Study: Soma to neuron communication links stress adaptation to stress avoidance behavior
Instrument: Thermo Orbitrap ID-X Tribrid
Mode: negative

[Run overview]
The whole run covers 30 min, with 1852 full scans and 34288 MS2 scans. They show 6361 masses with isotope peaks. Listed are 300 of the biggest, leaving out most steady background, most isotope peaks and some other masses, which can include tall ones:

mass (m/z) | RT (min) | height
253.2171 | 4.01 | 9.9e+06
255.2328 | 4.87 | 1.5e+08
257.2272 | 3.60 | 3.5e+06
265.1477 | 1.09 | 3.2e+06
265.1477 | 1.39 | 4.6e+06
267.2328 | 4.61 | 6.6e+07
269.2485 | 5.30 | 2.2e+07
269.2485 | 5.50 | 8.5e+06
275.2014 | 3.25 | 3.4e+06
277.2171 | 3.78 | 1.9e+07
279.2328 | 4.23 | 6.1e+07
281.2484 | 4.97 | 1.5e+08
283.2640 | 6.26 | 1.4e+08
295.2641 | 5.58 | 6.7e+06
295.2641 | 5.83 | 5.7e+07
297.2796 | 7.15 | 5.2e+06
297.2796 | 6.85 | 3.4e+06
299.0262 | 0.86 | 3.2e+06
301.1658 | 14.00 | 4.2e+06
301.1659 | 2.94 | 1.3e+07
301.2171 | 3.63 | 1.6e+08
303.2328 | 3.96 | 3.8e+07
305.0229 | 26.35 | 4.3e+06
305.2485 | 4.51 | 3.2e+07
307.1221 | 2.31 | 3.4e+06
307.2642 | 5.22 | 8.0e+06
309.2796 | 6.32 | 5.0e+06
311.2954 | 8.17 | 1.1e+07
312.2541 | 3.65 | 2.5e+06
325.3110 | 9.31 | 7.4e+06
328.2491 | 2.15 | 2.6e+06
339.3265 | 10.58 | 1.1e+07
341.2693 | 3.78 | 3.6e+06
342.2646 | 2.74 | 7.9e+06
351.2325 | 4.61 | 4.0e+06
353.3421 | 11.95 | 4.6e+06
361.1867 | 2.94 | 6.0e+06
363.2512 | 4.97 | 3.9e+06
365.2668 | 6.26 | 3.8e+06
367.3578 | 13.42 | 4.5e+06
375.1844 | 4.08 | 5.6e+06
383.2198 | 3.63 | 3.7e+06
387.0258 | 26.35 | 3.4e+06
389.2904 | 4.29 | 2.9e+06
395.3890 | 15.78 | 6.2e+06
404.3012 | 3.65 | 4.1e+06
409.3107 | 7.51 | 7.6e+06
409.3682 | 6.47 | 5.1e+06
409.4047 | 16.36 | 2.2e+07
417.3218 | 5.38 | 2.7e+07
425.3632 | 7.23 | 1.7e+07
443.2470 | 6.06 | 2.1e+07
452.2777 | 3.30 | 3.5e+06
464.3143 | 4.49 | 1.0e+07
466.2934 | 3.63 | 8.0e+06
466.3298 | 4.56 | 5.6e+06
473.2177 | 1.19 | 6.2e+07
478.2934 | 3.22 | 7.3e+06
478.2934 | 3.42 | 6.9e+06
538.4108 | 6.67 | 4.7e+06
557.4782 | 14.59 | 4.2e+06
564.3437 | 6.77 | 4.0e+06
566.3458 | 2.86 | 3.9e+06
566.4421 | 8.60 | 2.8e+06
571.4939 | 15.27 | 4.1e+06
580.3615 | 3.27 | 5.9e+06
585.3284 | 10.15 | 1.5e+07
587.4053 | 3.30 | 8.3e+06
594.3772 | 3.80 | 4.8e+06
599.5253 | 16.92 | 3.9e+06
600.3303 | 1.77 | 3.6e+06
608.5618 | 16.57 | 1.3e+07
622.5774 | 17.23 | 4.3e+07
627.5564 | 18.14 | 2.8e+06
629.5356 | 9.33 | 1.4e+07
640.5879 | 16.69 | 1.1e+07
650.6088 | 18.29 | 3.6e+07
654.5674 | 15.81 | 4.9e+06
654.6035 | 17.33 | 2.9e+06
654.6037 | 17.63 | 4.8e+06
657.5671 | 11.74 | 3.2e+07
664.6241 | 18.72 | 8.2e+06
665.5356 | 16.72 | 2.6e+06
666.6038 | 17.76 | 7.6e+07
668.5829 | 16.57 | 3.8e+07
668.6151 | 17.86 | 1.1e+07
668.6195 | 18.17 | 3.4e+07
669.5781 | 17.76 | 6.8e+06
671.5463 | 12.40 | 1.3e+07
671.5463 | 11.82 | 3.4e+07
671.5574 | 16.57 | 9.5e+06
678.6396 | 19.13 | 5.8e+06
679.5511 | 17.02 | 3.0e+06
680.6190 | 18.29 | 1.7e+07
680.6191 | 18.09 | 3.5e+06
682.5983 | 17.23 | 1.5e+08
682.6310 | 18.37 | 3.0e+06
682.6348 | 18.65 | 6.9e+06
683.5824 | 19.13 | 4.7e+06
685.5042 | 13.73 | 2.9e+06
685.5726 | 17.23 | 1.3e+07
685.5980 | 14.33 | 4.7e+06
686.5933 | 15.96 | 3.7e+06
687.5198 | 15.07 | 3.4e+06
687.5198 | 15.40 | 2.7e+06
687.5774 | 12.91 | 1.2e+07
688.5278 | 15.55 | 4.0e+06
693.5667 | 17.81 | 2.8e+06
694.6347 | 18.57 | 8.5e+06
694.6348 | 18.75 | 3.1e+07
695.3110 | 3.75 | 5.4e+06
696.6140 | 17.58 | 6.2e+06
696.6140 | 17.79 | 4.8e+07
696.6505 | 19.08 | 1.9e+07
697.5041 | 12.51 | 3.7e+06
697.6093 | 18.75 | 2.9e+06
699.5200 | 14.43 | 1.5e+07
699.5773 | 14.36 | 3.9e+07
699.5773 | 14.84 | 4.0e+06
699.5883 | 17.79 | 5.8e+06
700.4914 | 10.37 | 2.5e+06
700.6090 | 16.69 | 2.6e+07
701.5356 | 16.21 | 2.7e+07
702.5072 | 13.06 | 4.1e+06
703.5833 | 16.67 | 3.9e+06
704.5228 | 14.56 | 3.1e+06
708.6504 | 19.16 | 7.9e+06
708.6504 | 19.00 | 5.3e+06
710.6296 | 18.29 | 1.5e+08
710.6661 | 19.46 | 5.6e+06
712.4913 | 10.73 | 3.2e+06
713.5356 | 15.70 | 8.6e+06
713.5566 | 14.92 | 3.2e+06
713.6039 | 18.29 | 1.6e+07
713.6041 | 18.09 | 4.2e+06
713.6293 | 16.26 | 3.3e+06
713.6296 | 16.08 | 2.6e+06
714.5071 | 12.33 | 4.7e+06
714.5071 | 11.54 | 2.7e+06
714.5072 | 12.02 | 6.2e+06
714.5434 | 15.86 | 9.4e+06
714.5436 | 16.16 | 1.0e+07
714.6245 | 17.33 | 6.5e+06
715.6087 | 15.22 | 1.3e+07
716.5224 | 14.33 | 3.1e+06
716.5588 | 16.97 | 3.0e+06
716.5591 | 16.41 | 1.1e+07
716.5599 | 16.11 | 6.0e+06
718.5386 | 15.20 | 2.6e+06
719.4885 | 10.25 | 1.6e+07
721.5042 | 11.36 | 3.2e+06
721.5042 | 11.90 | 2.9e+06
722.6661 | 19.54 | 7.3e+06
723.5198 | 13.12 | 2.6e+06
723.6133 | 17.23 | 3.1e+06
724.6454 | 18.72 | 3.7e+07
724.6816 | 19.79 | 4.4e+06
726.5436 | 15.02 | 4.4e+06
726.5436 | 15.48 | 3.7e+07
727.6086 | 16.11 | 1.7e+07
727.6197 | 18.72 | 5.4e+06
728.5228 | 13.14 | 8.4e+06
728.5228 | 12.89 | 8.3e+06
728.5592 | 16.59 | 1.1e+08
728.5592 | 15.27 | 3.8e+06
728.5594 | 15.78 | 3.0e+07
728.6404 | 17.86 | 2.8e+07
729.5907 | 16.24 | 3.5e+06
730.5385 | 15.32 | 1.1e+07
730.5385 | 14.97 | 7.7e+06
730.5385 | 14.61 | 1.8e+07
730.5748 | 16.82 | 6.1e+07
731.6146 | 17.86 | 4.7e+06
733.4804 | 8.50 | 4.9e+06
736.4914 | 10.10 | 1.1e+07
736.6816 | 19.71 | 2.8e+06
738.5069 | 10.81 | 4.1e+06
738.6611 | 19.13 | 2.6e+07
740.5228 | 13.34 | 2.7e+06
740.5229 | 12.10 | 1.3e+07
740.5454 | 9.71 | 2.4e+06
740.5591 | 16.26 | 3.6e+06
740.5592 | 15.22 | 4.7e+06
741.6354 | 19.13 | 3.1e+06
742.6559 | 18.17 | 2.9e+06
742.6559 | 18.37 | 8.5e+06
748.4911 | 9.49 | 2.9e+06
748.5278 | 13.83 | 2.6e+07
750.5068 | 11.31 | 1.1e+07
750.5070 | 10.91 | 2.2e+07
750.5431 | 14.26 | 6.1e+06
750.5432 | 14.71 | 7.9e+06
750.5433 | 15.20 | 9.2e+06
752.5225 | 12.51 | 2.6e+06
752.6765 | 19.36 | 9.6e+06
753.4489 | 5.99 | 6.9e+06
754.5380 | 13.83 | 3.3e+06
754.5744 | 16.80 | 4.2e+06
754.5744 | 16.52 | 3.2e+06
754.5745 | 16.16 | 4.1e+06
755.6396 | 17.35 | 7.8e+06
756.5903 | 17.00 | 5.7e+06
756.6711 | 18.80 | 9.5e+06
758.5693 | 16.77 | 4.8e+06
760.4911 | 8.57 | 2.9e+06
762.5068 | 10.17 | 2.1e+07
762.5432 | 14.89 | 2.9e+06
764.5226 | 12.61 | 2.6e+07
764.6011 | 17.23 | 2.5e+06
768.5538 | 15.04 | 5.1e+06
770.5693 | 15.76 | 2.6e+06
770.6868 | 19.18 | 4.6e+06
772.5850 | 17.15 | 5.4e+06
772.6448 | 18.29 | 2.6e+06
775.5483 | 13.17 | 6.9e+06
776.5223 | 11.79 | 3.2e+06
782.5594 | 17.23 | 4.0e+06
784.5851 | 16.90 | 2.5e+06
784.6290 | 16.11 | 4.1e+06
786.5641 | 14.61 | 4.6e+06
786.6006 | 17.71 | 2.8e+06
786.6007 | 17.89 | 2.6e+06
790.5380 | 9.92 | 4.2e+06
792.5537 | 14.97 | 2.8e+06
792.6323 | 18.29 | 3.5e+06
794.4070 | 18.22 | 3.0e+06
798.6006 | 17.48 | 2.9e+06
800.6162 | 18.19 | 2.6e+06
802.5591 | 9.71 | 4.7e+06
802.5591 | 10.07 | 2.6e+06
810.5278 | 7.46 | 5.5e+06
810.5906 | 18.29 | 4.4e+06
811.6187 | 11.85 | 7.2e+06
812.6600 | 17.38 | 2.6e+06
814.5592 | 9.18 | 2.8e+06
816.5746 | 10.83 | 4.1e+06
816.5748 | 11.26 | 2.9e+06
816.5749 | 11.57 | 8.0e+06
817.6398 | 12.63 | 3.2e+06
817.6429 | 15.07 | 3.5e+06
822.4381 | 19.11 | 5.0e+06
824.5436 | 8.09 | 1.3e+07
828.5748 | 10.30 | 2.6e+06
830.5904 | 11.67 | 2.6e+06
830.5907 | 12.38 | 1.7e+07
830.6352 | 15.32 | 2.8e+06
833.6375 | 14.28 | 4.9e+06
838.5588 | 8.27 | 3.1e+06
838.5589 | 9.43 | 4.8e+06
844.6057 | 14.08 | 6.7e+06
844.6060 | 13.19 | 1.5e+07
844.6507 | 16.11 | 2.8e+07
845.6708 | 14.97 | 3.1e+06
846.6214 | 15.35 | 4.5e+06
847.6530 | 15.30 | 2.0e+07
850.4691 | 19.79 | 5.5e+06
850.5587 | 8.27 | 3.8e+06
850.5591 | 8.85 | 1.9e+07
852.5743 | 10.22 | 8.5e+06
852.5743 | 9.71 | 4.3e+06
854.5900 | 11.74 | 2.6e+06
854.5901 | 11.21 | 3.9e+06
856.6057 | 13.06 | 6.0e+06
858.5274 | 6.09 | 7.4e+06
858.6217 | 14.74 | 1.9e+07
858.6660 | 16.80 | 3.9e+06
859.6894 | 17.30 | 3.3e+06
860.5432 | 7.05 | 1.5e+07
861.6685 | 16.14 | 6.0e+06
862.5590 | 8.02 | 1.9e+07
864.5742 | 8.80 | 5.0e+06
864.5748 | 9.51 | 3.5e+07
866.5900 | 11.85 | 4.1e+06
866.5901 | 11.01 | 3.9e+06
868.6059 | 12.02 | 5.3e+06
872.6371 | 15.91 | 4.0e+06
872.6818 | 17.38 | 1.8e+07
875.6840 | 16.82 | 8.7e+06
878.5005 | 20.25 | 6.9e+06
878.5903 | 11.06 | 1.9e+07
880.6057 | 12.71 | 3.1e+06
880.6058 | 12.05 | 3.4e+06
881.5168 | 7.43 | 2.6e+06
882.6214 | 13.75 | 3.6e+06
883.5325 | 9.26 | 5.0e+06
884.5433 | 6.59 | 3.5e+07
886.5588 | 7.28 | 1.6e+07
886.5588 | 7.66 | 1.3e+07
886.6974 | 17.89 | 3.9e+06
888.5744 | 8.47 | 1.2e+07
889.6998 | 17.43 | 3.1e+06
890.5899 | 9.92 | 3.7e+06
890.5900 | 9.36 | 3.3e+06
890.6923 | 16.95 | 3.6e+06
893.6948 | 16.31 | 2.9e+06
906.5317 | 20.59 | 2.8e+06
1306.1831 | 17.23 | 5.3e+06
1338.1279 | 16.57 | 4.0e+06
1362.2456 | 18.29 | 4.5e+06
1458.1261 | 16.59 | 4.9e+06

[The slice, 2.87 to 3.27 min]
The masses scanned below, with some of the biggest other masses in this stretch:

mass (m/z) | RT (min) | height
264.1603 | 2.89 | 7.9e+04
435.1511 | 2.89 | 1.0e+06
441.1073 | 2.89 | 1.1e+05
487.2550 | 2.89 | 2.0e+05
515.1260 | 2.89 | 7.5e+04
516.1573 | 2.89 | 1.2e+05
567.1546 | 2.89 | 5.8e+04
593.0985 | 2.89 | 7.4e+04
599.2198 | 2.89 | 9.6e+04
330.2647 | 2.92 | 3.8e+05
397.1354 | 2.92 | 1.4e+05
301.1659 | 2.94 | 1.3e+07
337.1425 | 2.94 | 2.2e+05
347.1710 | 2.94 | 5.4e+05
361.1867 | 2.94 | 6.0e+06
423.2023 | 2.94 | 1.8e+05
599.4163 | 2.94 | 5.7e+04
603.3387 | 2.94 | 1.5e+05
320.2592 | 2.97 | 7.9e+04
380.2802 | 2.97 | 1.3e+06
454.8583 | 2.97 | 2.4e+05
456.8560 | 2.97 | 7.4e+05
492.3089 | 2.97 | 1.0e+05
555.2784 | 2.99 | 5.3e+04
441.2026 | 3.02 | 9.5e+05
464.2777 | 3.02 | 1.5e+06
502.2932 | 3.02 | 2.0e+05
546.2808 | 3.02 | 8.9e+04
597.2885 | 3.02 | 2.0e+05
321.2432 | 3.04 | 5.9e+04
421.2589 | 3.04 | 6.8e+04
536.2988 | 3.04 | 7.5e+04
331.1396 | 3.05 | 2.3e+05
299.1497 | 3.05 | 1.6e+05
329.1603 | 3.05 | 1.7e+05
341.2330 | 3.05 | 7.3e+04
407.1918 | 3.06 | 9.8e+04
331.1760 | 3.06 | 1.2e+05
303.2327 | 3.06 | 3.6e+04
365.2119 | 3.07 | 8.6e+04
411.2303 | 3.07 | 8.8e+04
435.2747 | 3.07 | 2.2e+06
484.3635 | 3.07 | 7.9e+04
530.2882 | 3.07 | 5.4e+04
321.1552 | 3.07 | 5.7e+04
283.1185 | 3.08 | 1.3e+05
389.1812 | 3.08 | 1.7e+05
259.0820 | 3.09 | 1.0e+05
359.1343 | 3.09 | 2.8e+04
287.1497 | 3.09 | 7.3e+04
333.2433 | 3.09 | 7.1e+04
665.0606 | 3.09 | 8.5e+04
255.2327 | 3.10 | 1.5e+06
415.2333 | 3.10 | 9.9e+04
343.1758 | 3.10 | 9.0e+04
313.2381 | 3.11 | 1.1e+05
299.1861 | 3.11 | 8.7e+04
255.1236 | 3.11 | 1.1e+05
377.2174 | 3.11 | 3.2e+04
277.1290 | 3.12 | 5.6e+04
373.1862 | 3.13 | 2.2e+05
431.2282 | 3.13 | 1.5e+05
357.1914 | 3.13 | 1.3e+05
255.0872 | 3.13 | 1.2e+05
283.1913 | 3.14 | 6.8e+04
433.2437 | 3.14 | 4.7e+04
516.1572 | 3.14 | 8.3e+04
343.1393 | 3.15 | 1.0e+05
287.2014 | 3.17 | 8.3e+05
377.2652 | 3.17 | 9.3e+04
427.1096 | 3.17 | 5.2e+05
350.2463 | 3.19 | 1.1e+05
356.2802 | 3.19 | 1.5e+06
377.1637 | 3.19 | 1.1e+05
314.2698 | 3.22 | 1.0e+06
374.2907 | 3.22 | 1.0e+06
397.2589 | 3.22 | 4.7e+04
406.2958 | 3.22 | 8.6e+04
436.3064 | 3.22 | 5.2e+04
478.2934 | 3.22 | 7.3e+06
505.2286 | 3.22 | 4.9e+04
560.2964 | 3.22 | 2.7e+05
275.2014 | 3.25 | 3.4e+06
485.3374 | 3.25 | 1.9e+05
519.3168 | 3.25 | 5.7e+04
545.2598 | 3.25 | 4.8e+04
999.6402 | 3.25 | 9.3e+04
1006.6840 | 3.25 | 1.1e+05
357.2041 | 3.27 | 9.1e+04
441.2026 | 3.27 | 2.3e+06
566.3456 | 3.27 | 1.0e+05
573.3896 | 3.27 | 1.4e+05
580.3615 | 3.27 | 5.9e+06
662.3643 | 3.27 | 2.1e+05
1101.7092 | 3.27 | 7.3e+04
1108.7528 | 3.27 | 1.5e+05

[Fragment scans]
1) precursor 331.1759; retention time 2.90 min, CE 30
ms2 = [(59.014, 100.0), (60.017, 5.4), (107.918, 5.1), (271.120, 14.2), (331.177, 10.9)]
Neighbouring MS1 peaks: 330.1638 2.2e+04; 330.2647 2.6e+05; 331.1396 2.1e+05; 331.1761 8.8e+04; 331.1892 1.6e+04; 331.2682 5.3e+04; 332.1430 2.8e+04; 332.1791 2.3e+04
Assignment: Best ion formula, uncertain: C16H27O7-. The spectrum may be mixed.
Peak assignments:
  59.014 = C2H3O2-
  271.120 = C13H19O6- loss of C3H8O
  331.177 = C16H27O7- (precursor)

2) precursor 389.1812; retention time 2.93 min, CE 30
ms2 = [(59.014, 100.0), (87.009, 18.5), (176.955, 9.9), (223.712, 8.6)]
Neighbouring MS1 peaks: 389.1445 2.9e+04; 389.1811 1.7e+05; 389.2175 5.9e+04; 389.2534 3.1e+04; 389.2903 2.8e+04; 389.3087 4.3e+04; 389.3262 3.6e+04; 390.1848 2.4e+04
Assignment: Best ion formula, uncertain: C18H29O9-. The spectrum may be mixed.
Peak assignments:
  59.014 = C2H3O2-
  87.009 = C3H3O3-

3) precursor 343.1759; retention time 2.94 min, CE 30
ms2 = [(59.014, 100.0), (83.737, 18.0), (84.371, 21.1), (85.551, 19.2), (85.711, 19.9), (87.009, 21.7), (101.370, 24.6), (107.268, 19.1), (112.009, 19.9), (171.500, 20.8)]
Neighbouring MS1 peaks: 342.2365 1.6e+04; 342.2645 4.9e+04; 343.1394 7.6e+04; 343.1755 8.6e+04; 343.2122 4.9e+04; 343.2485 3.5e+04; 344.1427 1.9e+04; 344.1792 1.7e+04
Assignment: Composition C17H27O7-; not identified further. Some main peaks are unassigned, so the spectrum may be mixed. The spectrum may be mixed.

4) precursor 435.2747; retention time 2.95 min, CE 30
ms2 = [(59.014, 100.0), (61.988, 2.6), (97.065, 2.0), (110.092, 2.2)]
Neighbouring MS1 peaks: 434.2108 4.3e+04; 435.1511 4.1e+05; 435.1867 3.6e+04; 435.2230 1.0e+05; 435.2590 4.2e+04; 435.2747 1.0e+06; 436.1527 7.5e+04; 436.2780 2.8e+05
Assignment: Best ion formula, uncertain: C25H39O6-.
Peak assignments:
  59.014 = C2H3O2-

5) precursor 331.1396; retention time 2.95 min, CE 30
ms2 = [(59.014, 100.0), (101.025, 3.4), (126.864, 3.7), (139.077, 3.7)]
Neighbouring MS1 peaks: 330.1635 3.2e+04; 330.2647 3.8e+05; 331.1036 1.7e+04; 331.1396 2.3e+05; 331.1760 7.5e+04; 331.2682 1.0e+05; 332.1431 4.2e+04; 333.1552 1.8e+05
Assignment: Composition C15H23O8-; not identified further.
Peak assignments:
  59.014 = C2H3O2-

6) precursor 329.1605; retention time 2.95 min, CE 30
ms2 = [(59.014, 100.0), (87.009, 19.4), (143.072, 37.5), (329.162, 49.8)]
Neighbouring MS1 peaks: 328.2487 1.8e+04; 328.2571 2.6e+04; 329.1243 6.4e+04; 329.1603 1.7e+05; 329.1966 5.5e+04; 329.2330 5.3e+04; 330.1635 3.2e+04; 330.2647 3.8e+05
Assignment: Best ion formula, uncertain: C16H25O7-. A better scan would help confirm this. The spectrum may be mixed.
Peak assignments:
  59.014 = C2H3O2-
  87.009 = C3H3O3-
  143.072 = C7H11O3- loss of C9H14O4
  329.162 = C16H25O7- (precursor)

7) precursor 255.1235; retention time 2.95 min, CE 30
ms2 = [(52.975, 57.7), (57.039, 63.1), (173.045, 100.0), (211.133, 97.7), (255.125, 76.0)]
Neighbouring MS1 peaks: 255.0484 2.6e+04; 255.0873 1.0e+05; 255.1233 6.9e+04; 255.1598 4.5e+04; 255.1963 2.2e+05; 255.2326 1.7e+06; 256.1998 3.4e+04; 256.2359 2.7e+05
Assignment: Likely formula C13H20O5 ([M-H]-, ion C13H19O5-). The spectrum may be mixed.
Ranked candidates for C13H20O5 [M-H]-:
  Tricladic acid B, C=C(C(=O)O)C(=CCCCCC(O)CC)C(=O)O (34%)
  Tricladic acid A, C=C(C(=O)O)C(=CCCCCCC(C)O)C(=O)O (6%)
  Tricladic acid C, C=C(C(=O)O)C(=CCCCCCCCO)C(=O)O (5%)
  other (55%)
Peak assignments:
  173.045 = C7H9O5- loss of C6H10
  211.133 = C12H19O3- loss of CO2
  255.125 = C13H19O5- (precursor)

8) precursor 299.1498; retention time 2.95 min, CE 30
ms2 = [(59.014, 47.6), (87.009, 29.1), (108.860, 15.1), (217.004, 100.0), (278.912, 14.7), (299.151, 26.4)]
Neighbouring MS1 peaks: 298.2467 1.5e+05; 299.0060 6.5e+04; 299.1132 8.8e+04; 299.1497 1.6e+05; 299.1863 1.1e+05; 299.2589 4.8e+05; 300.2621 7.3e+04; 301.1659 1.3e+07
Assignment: Best ion formula, uncertain: C15H23O6-. This ion alone may not settle the call. The spectrum may be mixed.

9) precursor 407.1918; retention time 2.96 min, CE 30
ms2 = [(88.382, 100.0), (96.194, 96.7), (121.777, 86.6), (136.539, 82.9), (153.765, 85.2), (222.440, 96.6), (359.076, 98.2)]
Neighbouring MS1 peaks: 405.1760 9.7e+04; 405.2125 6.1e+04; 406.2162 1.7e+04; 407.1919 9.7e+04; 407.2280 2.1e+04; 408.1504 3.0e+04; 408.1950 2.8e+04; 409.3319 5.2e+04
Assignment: Best ion formula, uncertain: C18H31O10-. A better scan would help confirm this. Some main peaks are unassigned, so the spectrum may be mixed.

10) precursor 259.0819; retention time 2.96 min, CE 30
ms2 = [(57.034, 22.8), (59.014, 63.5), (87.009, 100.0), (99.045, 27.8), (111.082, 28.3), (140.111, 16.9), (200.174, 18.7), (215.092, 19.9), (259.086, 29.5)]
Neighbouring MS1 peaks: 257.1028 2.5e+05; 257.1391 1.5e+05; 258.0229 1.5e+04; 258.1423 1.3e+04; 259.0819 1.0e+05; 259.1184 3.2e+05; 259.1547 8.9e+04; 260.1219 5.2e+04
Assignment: Composition C11H15O7-; not identified further.
Peak assignments:
  57.034 = C3H5O-
  59.014 = C2H3O2-
  87.009 = C3H3O3- loss of C8H12O4
  99.045 = C5H7O2- loss of C6H8O5
  111.082 = C7H11O- loss of C4H4O6
  215.092 = C10H15O5- loss of CO2

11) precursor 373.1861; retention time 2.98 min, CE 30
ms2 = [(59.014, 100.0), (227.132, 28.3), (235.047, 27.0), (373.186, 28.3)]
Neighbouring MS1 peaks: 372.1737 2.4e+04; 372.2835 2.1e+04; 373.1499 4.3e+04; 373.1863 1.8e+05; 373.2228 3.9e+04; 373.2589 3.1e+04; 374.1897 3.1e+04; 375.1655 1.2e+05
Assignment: Composition C18H29O8-; not identified further.
Peak assignments:
  59.014 = C2H3O2-
  373.186 = C18H29O8- (precursor)

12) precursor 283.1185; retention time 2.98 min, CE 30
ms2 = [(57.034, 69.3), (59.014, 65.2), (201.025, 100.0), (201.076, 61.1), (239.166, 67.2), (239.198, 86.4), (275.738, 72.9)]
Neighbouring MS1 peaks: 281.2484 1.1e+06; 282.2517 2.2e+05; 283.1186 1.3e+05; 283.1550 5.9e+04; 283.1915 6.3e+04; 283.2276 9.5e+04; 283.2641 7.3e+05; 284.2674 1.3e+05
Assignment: Composition C14H19O6-; not identified further. A better scan would help confirm this. The spectrum may be mixed.

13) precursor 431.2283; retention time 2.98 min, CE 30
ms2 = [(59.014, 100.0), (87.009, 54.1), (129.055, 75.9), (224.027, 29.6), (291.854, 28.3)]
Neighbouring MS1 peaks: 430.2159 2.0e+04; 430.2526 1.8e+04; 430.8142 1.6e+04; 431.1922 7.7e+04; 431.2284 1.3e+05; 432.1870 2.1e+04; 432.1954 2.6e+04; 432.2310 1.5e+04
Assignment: Best ion formula, uncertain: C21H35O9-. A better scan would help confirm this.
Peak assignments:
  59.014 = C2H3O2-
  87.009 = C3H3O3-
  129.055 = C6H9O3-

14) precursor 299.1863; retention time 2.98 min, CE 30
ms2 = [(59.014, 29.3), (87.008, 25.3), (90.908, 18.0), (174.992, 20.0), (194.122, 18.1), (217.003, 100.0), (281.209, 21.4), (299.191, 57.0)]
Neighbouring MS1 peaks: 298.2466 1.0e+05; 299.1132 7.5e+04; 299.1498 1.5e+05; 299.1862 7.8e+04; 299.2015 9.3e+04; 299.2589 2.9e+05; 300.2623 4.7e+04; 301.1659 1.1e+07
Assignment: Best ion formula, uncertain: C16H27O5-. A better scan would help confirm this. The spectrum may be mixed.

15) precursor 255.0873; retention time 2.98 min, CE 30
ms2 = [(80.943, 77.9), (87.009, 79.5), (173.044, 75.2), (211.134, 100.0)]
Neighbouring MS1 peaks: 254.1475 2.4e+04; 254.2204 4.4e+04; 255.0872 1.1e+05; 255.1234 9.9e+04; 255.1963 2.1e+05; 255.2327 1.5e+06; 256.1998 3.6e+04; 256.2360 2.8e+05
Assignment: Best ion formula, uncertain: C12H15O6-. A better scan would help confirm this. The spectrum may be mixed.

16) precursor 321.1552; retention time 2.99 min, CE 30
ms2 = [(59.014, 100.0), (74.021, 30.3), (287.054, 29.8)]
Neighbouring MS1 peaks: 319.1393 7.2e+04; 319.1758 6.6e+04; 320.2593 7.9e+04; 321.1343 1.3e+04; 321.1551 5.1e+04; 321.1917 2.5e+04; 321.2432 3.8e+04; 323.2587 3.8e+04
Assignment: Best ion formula, uncertain: C14H25O8-. The spectrum may be mixed.
Peak assignments:
  59.014 = C2H3O2-

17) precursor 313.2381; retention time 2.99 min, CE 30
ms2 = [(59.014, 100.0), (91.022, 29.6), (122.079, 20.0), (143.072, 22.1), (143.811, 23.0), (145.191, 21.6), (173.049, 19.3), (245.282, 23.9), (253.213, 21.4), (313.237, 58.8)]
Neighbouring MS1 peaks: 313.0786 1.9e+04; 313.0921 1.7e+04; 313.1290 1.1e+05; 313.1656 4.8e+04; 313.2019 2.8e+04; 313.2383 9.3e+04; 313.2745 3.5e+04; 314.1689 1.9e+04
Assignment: Best ion formula, uncertain: C18H33O4-. The spectrum may be mixed.

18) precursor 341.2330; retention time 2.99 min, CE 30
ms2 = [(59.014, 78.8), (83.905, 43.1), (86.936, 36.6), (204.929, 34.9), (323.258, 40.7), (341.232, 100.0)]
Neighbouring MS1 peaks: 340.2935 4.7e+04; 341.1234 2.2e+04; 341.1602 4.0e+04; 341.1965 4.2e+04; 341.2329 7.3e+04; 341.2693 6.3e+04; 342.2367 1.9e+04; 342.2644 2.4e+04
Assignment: Composition C19H33O5-; not identified further. A better scan would help confirm this. The spectrum may be mixed.

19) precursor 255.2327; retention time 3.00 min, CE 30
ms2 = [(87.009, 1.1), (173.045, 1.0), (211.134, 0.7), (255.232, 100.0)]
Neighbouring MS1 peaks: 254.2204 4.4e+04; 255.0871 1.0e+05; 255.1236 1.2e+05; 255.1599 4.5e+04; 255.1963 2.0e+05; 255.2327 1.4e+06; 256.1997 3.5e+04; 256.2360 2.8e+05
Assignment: Best ion formula, uncertain: C16H31O2-. A better scan would help confirm this.

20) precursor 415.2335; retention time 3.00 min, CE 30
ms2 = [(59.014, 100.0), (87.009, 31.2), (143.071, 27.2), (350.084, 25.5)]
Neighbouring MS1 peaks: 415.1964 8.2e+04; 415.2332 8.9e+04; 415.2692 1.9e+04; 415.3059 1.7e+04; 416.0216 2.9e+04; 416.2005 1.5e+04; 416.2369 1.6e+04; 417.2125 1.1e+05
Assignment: Composition C21H35O8-; not identified further. A better scan would help confirm this. The spectrum may be mixed.
Peak assignments:
  59.014 = C2H3O2-
  87.009 = C3H3O3-
  143.071 = C7H11O3-

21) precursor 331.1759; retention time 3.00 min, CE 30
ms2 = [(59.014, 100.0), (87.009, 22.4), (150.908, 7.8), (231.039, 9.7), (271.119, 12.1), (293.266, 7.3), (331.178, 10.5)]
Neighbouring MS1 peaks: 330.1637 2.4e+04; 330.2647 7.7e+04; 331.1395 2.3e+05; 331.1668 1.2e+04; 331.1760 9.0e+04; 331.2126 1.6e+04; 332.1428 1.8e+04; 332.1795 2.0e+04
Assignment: Composition C16H27O7-; not identified further.
Peak assignments:
  59.014 = C2H3O2-
  87.009 = C3H3O3-
  271.119 = C13H19O6- loss of C3H8O
  331.178 = C16H27O7- (precursor)

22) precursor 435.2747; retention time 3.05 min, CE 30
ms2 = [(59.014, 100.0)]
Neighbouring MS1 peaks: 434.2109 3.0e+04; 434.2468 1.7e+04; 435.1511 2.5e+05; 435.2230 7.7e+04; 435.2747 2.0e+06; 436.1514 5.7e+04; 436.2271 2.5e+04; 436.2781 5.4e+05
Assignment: Composition C25H39O6-; not identified further.
Peak assignments:
  59.014 = C2H3O2-

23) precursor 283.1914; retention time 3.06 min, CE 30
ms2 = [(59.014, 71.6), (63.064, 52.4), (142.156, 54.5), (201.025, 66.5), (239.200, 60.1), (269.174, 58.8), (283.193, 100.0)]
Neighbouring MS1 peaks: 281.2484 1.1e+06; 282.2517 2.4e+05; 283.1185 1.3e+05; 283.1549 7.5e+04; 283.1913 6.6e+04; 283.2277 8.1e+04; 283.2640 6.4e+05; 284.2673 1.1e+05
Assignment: Best ion formula, uncertain: C16H27O4-. The spectrum may be mixed.

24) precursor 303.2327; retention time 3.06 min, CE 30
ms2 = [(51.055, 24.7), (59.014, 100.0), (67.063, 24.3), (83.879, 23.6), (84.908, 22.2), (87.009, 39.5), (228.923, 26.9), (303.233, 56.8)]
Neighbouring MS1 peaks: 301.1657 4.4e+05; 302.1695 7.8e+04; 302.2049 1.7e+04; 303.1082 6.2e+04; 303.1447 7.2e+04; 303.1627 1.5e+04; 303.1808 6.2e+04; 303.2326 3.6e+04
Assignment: Best ion formula, uncertain: C20H31O2-. Some main peaks are unassigned, so the spectrum may be mixed. The spectrum may be mixed.

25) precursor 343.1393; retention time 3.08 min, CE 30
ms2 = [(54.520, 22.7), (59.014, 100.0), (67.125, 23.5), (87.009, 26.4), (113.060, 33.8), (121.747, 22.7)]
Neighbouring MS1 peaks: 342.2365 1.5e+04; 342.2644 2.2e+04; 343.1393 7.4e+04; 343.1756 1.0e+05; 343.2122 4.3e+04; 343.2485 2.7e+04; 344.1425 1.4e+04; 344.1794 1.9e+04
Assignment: Composition C16H23O8-; not identified further. The spectrum may be mixed.
Peak assignments:
  59.014 = C2H3O2-
  87.009 = C3H3O3-
  113.060 = C6H9O2-

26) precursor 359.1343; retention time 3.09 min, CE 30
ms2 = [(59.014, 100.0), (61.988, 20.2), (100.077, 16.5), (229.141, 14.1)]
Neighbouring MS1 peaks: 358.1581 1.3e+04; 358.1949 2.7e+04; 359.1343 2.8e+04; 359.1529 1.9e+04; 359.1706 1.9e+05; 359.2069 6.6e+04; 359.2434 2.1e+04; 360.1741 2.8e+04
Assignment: Best ion formula, uncertain: C16H23O9-. The spectrum may be mixed.
Peak assignments:
  59.014 = C2H3O2-

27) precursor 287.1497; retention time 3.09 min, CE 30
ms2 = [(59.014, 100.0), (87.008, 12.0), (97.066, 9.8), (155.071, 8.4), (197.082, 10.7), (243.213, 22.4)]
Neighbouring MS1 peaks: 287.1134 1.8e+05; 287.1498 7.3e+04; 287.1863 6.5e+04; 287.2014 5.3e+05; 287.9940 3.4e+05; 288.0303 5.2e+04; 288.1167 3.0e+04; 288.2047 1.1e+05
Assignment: Composition C14H23O6-; not identified further.
Peak assignments:
  59.014 = C2H3O2-
  87.008 = C3H3O3-
  97.066 = C6H9O- loss of C8H14O5
  155.071 = C8H11O3- loss of C6H12O3
  197.082 = C10H13O4- loss of C4H10O2

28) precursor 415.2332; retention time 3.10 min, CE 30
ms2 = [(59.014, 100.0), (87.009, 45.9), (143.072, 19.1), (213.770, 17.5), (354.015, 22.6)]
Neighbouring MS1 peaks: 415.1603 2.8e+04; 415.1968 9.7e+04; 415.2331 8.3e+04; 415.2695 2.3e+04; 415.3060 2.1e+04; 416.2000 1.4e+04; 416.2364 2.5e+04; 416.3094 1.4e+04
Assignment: Composition C21H35O8-; not identified further.
Peak assignments:
  59.014 = C2H3O2-
  87.009 = C3H3O3-
  143.072 = C7H11O3-

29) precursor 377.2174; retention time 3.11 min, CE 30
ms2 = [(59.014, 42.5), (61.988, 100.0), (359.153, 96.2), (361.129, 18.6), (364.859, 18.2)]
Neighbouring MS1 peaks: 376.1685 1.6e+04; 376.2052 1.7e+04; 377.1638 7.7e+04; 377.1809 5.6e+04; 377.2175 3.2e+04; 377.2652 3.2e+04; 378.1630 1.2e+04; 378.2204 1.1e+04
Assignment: Best ion formula, uncertain: C18H33O8-. This ion alone may not settle the call. Some main peaks are unassigned, so the spectrum may be mixed. The spectrum may be mixed.

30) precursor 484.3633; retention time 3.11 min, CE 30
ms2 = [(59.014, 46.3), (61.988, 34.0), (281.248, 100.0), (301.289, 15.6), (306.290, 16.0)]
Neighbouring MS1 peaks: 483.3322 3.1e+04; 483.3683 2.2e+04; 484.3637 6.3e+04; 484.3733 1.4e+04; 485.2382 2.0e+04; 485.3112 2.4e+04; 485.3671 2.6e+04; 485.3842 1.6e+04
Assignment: Precursor ion composition C27H50NO6-; no structure assigned.
Peak assignments:
  59.014 = C2H3O2-
  281.248 = C18H33O2-
  301.289 = C22H37- loss of C5H13NO6

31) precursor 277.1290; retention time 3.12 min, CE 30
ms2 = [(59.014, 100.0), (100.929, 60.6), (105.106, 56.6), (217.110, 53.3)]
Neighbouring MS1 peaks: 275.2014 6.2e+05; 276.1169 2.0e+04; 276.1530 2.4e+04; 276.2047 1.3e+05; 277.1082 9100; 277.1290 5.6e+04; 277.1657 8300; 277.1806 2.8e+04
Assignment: Best ion formula, uncertain: C12H21O7-.

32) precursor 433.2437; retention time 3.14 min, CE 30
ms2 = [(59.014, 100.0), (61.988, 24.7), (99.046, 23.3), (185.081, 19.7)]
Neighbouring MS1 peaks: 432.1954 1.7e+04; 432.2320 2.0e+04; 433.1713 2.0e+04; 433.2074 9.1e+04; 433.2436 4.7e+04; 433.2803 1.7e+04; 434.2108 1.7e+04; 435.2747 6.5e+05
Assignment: Best ion formula, uncertain: C21H37O9-. A better scan would help confirm this. The spectrum may be mixed.
Peak assignments:
  59.014 = C2H3O2-
  99.046 = C5H7O2-
  185.081 = C9H13O4-

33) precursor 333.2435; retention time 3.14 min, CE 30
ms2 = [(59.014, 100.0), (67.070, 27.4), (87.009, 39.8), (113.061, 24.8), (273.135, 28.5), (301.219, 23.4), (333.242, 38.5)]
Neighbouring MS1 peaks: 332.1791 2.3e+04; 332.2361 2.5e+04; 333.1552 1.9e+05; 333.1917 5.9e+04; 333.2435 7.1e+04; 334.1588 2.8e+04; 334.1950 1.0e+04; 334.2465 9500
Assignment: Composition C21H33O3-; not identified further.
Peak assignments:
  59.014 = C2H3O2-
  87.009 = C3H3O3-
  113.061 = C6H9O2-
  333.242 = C21H33O3- (precursor)

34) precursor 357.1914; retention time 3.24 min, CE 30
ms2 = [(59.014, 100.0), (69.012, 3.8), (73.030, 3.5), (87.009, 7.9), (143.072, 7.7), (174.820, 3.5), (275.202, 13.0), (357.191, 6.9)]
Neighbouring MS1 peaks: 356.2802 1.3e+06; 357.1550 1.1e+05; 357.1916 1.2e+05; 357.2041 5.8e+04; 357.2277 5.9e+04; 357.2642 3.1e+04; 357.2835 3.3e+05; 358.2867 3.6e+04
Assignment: Composition C18H29O7-; not identified further.
Peak assignments:
  59.014 = C2H3O2-
  87.009 = C3H3O3-
  143.072 = C7H11O3-
  357.191 = C18H29O7- (precursor)

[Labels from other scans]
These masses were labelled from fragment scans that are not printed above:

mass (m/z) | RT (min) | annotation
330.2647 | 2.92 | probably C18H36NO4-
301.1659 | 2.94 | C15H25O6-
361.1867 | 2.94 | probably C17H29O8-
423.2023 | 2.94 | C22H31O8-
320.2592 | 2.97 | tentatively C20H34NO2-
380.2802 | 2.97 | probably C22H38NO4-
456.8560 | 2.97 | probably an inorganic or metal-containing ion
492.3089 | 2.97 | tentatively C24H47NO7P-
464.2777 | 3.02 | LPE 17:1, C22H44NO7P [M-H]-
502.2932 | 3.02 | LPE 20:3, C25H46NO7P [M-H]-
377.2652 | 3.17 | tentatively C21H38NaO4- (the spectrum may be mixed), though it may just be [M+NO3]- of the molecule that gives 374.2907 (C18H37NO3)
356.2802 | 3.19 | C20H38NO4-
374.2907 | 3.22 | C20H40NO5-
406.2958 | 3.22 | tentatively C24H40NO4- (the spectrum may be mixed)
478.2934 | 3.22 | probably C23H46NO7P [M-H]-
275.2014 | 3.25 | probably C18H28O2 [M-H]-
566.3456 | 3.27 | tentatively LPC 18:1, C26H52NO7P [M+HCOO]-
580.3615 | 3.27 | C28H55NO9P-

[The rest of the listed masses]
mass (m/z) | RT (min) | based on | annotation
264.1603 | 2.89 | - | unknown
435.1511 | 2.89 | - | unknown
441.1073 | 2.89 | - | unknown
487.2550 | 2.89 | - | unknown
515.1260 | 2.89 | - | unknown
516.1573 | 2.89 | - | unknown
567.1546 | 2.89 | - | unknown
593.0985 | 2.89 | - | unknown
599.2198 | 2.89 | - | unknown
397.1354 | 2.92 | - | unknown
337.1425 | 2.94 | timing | probably [M+Cl]- of the molecule that gives 301.1659 (C15H26O6)
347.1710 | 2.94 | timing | probably [M+HCOO]- of the molecule that gives 301.1659 (C15H26O6)
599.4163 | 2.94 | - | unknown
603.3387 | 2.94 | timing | probably [2M-H]- of the molecule that gives 301.1659 (C15H26O6)
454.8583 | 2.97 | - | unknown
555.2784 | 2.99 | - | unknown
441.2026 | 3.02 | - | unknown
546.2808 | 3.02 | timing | probably [M-H+CH3COONa]- of the molecule that gives 464.2777 (LPE 17:1)
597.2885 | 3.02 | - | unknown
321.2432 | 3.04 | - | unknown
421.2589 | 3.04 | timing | probably [M+HCOO]- of the molecule that gives 435.2747 (tentatively C23H36O4)
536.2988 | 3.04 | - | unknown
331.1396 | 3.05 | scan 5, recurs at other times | C15H23O8- (perhaps background, or a peak's tail)
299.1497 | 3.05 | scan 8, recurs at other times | tentatively C15H23O6- (the spectrum may be mixed) (perhaps background, or a peak's tail)
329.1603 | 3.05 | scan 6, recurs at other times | tentatively C16H25O7- (the spectrum may be mixed) (perhaps background, or a peak's tail)
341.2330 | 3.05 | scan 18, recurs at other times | probably C19H33O5- (the spectrum may be mixed) (perhaps background, or a peak's tail)
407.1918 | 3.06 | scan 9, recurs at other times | tentatively C18H31O10- (the spectrum may be mixed) (perhaps background, or a peak's tail)
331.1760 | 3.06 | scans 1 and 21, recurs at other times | tentatively C16H27O7- (the spectrum may be mixed) (perhaps background, or a peak's tail)
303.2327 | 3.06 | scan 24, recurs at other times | tentatively C20H31O2- (the spectrum may be mixed) (perhaps background, or a peak's tail)
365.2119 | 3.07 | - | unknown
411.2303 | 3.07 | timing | probably [M+Cl]- of the molecule that gives 435.2747 (tentatively C23H36O4)
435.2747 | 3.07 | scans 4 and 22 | tentatively C25H39O6-, which with 421.2589 and 411.2303 fits [M+CH3COO]- of C23H36O4
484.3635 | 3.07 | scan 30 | C27H50NO6-
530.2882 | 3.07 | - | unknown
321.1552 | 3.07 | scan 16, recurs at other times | tentatively C14H25O8- (the spectrum may be mixed) (perhaps background, or a peak's tail)
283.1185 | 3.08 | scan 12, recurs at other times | probably C14H19O6- (the spectrum may be mixed) (perhaps background, or a peak's tail)
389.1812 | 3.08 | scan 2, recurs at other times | tentatively C18H29O9- (the spectrum may be mixed) (perhaps background, or a peak's tail)
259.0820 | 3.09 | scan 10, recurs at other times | C11H15O7- (perhaps background, or a peak's tail)
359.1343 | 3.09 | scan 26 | tentatively C16H23O9- (the spectrum may be mixed)
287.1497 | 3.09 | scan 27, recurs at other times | C14H23O6- (perhaps background, or a peak's tail)
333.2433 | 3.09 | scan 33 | C21H33O3-
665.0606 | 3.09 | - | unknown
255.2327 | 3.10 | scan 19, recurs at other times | tentatively C16H31O2- (perhaps background, or a peak's tail)
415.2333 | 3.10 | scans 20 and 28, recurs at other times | probably C21H35O8- (the spectrum may be mixed) (perhaps background, or a peak's tail)
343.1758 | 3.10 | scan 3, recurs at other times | probably C17H27O7- (the spectrum may be mixed) (perhaps background, or a peak's tail)
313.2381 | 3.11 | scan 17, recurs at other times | tentatively C18H33O4- (the spectrum may be mixed) (perhaps background, or a peak's tail)
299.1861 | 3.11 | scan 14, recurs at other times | tentatively C16H27O5- (the spectrum may be mixed) (perhaps background, or a peak's tail)
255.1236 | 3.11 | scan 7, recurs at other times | probably C13H20O5 [M-H]- (the spectrum may be mixed) (perhaps background, or a peak's tail)
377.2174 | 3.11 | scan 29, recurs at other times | tentatively C18H33O8- (the spectrum may be mixed) (perhaps background, or a peak's tail)
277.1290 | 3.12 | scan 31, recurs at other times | tentatively C12H21O7- (perhaps background, or a peak's tail)
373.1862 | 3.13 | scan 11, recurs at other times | C18H29O8- (perhaps background, or a peak's tail)
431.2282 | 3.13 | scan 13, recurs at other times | tentatively C21H35O9- (perhaps background, or a peak's tail)
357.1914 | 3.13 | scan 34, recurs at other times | C18H29O7- (perhaps background, or a peak's tail)
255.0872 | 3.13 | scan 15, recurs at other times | tentatively C12H15O6- (the spectrum may be mixed) (perhaps background, or a peak's tail)
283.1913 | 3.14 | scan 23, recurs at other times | tentatively C16H27O4- (the spectrum may be mixed) (perhaps background, or a peak's tail)
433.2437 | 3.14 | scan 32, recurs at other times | tentatively C21H37O9- (the spectrum may be mixed) (perhaps background, or a peak's tail)
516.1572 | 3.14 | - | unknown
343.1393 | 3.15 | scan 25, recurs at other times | C16H23O8- (the spectrum may be mixed) (perhaps background, or a peak's tail)
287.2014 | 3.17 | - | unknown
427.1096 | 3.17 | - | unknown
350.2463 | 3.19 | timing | probably [M+Cl]- of the molecule that gives 374.2907 (C18H37NO3)
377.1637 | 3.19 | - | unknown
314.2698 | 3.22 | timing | probably [M-H]- of the molecule that gives 374.2907 (C18H37NO3)
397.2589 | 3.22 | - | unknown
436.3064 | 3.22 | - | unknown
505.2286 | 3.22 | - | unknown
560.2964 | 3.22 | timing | probably [M-H+CH3COONa]- of the molecule that gives 478.2934 (C23H46NO7P)
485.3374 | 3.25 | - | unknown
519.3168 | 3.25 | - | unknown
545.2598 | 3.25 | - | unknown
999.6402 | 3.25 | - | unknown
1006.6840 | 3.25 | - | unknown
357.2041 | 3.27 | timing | probably [M-H+CH3COONa]- of the molecule that gives 275.2014 (C18H28O2)
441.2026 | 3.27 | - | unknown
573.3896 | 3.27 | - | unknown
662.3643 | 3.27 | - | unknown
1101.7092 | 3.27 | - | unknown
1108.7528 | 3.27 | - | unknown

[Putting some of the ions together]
- At 2.94 min, 4 masses probably come from one molecule, C15H26O6: 301.1659 [M-H]-, 347.1710 [M+HCOO]-, 337.1425 [M+Cl]- and 603.3387 [2M-H]-.
- At 3.02 min, 2 masses probably come from one molecule, LPE 17:1 (C22H44NO7P): 464.2777 [M-H]- and 546.2808 [M-H+CH3COONa]-.
- At 3.07 min, 3 masses probably come from one molecule, C23H36O4: 435.2747 [M+CH3COO]-, 421.2589 [M+HCOO]- and 411.2303 [M+Cl]-.
- At 3.22 min, 2 masses probably come from one molecule, C23H46NO7P: 478.2934 [M-H]- and 560.2964 [M-H+CH3COONa]-.
- At 3.22 min, 3 masses probably come from one molecule, C18H37NO3: 374.2907 [M+CH3COO]-, 314.2698 [M-H]- and 350.2463 [M+Cl]-.
- At 3.25 min, 2 masses probably come from one molecule, C18H28O2: 275.2014 [M-H]- and 357.2041 [M-H+CH3COONa]-.